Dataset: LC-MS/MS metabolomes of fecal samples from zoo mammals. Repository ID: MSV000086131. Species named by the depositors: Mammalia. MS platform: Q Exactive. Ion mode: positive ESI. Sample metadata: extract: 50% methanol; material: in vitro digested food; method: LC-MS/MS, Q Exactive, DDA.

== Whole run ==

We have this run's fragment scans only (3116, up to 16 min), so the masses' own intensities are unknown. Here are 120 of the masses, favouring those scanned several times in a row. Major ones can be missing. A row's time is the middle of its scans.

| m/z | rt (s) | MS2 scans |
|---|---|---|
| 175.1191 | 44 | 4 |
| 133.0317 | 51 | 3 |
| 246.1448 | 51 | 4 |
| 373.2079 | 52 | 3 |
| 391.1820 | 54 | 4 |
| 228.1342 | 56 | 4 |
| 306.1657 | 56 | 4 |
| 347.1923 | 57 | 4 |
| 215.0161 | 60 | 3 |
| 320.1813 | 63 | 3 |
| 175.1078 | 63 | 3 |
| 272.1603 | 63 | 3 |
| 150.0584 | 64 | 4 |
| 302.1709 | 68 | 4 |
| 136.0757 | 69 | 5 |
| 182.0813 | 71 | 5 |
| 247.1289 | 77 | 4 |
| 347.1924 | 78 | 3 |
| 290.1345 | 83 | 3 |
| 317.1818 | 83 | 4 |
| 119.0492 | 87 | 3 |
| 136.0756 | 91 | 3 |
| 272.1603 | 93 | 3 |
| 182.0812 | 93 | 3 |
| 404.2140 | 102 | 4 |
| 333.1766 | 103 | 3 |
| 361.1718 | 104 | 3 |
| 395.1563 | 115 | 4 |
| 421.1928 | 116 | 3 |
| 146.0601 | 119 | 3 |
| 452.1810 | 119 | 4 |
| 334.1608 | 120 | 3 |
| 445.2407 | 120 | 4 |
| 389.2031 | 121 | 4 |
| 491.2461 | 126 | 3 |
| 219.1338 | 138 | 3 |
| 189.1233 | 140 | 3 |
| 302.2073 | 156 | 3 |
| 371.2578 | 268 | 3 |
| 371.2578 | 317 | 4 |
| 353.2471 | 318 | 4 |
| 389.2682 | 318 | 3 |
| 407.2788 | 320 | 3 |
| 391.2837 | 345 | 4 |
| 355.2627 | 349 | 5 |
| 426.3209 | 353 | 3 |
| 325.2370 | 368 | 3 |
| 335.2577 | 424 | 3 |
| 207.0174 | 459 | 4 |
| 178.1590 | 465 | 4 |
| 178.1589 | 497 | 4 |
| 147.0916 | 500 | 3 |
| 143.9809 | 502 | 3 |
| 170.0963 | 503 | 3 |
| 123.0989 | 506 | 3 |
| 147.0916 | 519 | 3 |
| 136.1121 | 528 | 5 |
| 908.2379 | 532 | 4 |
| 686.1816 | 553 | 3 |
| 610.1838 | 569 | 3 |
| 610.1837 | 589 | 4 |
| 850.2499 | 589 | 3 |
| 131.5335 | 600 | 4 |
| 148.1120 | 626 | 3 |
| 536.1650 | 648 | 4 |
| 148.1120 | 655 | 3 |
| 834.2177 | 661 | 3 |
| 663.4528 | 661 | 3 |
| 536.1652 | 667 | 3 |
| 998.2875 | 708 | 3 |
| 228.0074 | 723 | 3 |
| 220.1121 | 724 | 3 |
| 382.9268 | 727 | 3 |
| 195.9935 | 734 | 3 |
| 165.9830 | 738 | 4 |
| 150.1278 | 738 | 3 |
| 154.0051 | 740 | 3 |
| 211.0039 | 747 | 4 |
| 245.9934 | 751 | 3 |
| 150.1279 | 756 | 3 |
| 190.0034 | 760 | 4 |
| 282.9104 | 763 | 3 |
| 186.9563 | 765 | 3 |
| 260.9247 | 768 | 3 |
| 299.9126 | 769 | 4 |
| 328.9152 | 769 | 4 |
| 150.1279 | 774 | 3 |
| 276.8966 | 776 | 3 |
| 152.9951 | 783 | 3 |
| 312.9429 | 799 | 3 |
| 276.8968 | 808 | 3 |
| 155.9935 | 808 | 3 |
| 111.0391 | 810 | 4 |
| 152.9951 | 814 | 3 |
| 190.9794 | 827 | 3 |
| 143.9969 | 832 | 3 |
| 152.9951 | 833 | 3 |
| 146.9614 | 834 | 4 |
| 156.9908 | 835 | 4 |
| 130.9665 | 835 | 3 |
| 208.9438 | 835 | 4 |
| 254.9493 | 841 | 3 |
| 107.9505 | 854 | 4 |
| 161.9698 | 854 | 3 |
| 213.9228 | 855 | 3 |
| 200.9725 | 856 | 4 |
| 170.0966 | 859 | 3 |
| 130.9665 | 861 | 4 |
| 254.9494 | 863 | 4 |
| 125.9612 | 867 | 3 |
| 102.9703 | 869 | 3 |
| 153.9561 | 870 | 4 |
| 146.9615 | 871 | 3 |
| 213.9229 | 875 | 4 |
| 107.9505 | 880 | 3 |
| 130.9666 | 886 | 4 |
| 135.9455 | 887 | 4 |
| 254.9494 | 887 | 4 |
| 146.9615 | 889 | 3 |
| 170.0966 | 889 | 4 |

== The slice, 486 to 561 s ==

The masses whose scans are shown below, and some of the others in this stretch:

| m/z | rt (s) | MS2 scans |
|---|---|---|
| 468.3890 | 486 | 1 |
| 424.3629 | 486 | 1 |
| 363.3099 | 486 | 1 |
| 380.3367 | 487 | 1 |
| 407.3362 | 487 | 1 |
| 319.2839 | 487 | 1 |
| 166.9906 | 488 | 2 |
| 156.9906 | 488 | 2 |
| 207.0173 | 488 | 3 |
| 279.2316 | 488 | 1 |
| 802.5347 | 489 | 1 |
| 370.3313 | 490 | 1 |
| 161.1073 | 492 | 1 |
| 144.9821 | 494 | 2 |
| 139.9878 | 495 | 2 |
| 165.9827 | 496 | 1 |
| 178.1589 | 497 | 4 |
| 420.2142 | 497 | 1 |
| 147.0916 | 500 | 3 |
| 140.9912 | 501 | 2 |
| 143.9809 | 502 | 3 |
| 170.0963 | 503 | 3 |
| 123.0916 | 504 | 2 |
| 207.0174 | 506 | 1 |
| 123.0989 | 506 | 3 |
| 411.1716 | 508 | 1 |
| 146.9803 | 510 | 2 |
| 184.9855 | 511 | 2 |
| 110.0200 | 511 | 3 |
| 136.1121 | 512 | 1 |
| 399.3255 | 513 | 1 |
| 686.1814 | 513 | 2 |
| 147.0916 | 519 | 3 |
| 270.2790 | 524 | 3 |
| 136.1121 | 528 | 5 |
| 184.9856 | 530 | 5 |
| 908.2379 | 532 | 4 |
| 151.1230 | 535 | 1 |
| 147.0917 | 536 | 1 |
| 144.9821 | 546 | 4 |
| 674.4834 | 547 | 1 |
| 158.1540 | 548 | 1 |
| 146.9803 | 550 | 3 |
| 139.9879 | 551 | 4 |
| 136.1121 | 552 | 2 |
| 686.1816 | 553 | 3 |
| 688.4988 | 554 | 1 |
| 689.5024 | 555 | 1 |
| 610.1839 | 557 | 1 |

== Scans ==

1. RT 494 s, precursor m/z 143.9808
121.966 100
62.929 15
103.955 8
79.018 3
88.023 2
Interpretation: Reads as inorganic or metal-containing ion. Confidence 0.80.

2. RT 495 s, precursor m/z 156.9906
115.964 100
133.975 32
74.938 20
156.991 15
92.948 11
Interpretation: Reads as inorganic or metal-containing ion. Confidence 0.80.

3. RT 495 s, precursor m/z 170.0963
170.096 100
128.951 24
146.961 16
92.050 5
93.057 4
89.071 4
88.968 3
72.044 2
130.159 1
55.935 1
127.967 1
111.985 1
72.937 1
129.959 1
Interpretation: The ion is C12H12N+.

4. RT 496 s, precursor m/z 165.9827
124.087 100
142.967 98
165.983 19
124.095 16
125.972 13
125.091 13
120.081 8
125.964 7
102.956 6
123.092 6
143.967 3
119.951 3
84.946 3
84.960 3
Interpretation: Reads as inorganic or metal-containing ion. Confidence 0.80.

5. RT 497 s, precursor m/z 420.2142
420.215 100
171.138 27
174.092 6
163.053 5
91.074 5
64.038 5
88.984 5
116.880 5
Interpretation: Tentatively Cn1cc(-c2[nH]c3cc(NC(=O)C(N)C4CCCCC4)cc4c3c2C=NNC4=O)cn1 (C22H25N7O2, [M+H]+). This scan alone may not settle the call. Confidence 0.59.
Peak formulas, by exact mass:
64.038 CH6NO2+
163.053 C13H7+
171.138 C10H19O2+
174.092 C11H12NO+
420.215 C22H26N7O2+ precursor
Ranked candidates for C22H25N7O2 [M+H]+:
Cn1cc(-c2[nH]c3cc(NC(=O)C(N)C4CCCCC4)cc4c3c2C=NNC4=O)cn1: 0.59
none of these: 0.41

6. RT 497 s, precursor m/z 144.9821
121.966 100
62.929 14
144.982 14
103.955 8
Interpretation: Reads as inorganic or metal-containing ion. Confidence 0.80.

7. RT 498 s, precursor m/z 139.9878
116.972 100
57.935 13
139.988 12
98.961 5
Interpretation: Reads as inorganic or metal-containing ion. Confidence 0.80.

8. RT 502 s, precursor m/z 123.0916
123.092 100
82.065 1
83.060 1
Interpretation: The ion is C7H11N2+. This scan alone may not settle the call. Confidence 0.98.
Peak formulas, by exact mass:
82.065 C5H8N+
83.060 C4H7N2+
123.092 C7H11N2+ precursor

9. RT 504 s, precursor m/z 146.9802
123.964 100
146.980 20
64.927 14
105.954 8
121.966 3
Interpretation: Likely magnesium adduct ion: MgC2H4N2O2Cl+. Confidence 0.69.

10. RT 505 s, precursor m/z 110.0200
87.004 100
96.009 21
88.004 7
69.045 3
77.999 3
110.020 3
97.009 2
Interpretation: Reads as inorganic or metal-containing ion. Confidence 0.92.

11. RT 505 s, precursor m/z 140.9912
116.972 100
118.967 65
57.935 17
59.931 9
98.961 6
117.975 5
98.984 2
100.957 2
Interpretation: Reads as inorganic or metal-containing ion. Confidence 0.80.

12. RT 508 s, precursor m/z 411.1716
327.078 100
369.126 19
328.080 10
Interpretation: Ion C24H28O4P+, likely [M+H]+ of C24H27O4P; structure open. Confidence 1.00. Class: Organic phosphoric acids and derivatives.
Peak formulas, by exact mass:
327.078 C18H16O4P+
369.126 C21H22O4P+
Ranked candidates for C24H27O4P [M+H]+:
Bis(2-isopropylphenyl) phenyl phosphate, CC(C)c1ccccc1OP(=O)(Oc1ccccc1)Oc1ccccc1C(C)C: 0.18
none of these: 0.82

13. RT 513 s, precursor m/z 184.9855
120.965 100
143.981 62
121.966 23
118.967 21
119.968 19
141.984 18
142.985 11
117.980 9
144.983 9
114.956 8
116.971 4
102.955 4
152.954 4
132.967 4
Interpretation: Reads as inorganic or metal-containing ion. Confidence 0.80.

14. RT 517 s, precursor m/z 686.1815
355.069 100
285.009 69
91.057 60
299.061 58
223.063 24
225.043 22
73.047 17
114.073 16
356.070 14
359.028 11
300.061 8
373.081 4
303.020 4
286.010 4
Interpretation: Reads as siloxane background ion. Confidence 0.95.

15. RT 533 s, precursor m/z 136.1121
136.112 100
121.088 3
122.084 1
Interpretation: The ion is C9H14N+. Confidence 1.00.
Peak formulas, by exact mass:
121.088 C8H11N+•
136.112 C9H14N+ precursor

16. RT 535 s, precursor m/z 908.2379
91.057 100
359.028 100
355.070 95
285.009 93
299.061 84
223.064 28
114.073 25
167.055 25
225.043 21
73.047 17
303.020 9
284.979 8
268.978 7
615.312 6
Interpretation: Reads as siloxane background ion. Confidence 0.95.

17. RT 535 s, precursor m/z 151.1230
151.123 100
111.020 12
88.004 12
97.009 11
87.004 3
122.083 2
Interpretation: Best ion formula, uncertain: C9H15N2+. This scan alone may not settle the call.

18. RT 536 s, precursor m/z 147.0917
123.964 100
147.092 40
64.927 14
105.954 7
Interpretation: Reads as inorganic or metal-containing ion. Confidence 0.80.

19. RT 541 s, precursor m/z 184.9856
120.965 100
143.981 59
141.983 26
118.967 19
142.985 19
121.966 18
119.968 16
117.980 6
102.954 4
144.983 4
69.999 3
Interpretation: Reads as inorganic or metal-containing ion. Confidence 0.80.

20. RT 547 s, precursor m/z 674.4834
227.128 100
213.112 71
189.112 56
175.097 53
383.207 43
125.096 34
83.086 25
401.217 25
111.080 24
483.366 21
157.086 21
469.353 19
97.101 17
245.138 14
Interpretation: Best ion formula, uncertain: C36H68NO10+.
Peak formulas, by exact mass:
83.086 C6H11+
97.101 C7H13+
111.080 C7H11O+
125.096 C8H13O+
157.086 C8H13O3+
175.097 C8H15O4+
189.112 C9H17O4+
213.112 C11H17O4+
227.128 C12H19O4+
245.138 C12H21O5+
401.217 C20H33O8+
469.353 C27H49O6+
483.366 C28H51O6+

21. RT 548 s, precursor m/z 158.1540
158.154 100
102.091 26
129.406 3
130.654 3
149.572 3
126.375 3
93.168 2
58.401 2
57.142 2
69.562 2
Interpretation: Ion C9H20NO+, likely [M+H]+ of C9H19NO; structure open. This scan alone may not settle the call. Confidence 0.84.
Peak formulas, by exact mass:
102.091 C5H12NO+
158.154 C9H20NO+ precursor
Ranked candidates for C9H19NO [M+H]+:
N-tert-butyl-2,2-dimethylpropanamide, CC(C)(C)NC(=O)C(C)(C)C: 0.11
1-(tert-butylamino)pentan-2-one, CCCC(=O)CNC(C)(C)C: 0.04
3-(tert-butylamino)pentan-2-one, CCC(NC(C)(C)C)C(C)=O: 0.04
none of these: 0.81

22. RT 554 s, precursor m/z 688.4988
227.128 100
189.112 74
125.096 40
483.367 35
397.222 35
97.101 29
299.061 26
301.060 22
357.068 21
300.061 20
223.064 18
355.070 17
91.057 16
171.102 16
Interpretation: Best ion formula, uncertain: C37H70NO10+.
Peak formulas, by exact mass:
97.101 C7H13+
125.096 C8H13O+
171.102 C9H15O3+
189.112 C9H17O4+
223.064 C14H9NO2+•
227.128 C12H19O4+
483.367 C28H51O6+

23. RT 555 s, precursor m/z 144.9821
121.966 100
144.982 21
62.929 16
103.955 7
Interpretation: Reads as inorganic or metal-containing ion. Confidence 0.80.

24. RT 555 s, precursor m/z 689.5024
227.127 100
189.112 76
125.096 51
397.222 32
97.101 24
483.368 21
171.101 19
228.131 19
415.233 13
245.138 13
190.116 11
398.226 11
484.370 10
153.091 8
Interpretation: Best ion formula, uncertain: C37H70NO10+.

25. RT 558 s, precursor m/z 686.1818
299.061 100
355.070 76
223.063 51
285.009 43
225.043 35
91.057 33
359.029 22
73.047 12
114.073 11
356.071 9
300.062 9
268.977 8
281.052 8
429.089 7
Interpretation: Reads as siloxane background ion. Confidence 0.95.

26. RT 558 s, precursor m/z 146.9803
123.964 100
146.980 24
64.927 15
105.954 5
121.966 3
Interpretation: Likely magnesium adduct ion: MgC2H4N2O2Cl+. Confidence 0.69.

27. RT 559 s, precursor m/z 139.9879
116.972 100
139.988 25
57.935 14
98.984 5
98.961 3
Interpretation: Reads as inorganic or metal-containing ion. Confidence 0.80.

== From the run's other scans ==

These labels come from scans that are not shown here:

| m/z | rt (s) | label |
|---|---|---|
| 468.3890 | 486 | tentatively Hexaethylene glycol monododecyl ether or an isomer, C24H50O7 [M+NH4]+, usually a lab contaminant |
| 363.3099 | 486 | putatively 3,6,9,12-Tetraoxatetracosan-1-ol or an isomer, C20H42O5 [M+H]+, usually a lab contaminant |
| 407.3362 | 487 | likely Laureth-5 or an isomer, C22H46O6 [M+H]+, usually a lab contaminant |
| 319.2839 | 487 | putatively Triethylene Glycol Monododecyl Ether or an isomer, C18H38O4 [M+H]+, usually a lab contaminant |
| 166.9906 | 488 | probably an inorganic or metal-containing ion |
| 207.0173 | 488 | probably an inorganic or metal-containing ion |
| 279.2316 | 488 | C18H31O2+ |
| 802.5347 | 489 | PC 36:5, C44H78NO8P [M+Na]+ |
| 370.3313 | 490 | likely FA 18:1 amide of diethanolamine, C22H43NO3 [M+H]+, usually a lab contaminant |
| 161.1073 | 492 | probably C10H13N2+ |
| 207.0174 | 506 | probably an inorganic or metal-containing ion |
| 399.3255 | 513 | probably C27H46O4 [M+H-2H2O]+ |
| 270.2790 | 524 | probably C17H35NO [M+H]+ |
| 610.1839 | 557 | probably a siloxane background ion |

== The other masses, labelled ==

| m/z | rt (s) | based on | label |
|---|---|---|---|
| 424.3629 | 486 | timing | probably [M+NH4]+ of the molecule that gives 407.3362 (likely Laureth-5 or an isomer), usually a lab contaminant |
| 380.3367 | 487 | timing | probably [M+NH4]+ of the molecule that gives 363.3099 (putatively 3,6,9,12-Tetraoxatetracosan-1-ol or an isomer), usually a lab contaminant |
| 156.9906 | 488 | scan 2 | probably an inorganic or metal-containing ion |
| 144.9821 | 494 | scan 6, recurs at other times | probably an inorganic or metal-containing ion (perhaps background, or a peak's tail) |
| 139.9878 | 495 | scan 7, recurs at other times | probably an inorganic or metal-containing ion (perhaps background, or a peak's tail) |
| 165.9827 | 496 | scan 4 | probably an inorganic or metal-containing ion |
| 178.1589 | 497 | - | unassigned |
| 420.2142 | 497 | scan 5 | tentatively Cn1cc(-c2[nH]c3cc(NC(=O)C(N)C4CCCCC4)cc4c3c2C=NNC4=O)cn1, C22H25N7O2 [M+H]+ |
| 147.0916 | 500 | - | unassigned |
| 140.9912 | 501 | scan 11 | probably an inorganic or metal-containing ion |
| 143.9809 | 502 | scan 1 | probably an inorganic or metal-containing ion |
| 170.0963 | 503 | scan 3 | probably C12H12N+ |
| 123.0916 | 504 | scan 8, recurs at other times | probably C7H11N2+ (perhaps background, or a peak's tail) |
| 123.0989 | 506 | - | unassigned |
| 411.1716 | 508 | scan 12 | probably C24H27O4P [M+H]+ |
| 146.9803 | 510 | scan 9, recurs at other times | probably a magnesium adduct ion (perhaps background, or a peak's tail) |
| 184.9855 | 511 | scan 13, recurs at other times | probably an inorganic or metal-containing ion (perhaps background, or a peak's tail) |
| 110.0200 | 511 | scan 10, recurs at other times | probably an inorganic or metal-containing ion (perhaps background, or a peak's tail) |
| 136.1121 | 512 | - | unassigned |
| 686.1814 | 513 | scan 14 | probably a siloxane background ion |
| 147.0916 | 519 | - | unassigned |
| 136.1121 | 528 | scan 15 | C9H14N+ |
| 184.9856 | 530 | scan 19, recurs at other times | probably an inorganic or metal-containing ion (perhaps background, or a peak's tail) |
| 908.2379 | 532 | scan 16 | probably a siloxane background ion |
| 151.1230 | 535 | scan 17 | tentatively C9H15N2+ |
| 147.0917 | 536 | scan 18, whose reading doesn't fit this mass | unassigned |
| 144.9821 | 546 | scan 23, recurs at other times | probably an inorganic or metal-containing ion (perhaps background, or a peak's tail) |
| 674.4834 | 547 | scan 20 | tentatively C36H68NO10+ |
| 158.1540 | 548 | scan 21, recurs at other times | probably C9H19NO [M+H]+ (perhaps background, or a peak's tail) |
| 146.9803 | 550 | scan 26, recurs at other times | probably a magnesium adduct ion (perhaps background, or a peak's tail) |
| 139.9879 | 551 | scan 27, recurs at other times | probably an inorganic or metal-containing ion (perhaps background, or a peak's tail) |
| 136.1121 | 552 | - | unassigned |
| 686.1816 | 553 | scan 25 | probably a siloxane background ion |
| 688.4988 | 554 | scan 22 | tentatively C37H70NO10+ |
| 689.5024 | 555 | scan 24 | perhaps an isotope peak of C37H70NO10+ |

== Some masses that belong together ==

- At 486 s, 2 masses probably come from one molecule, putatively 3,6,9,12-Tetraoxatetracosan-1-ol or an isomer (C20H42O5), usually a lab contaminant: 363.3099 [M+H]+ and 380.3367 [M+NH4]+.
- At 487 s, 2 masses probably come from one molecule, likely Laureth-5 or an isomer (C22H46O6), usually a lab contaminant: 407.3362 [M+H]+ and 424.3629 [M+NH4]+.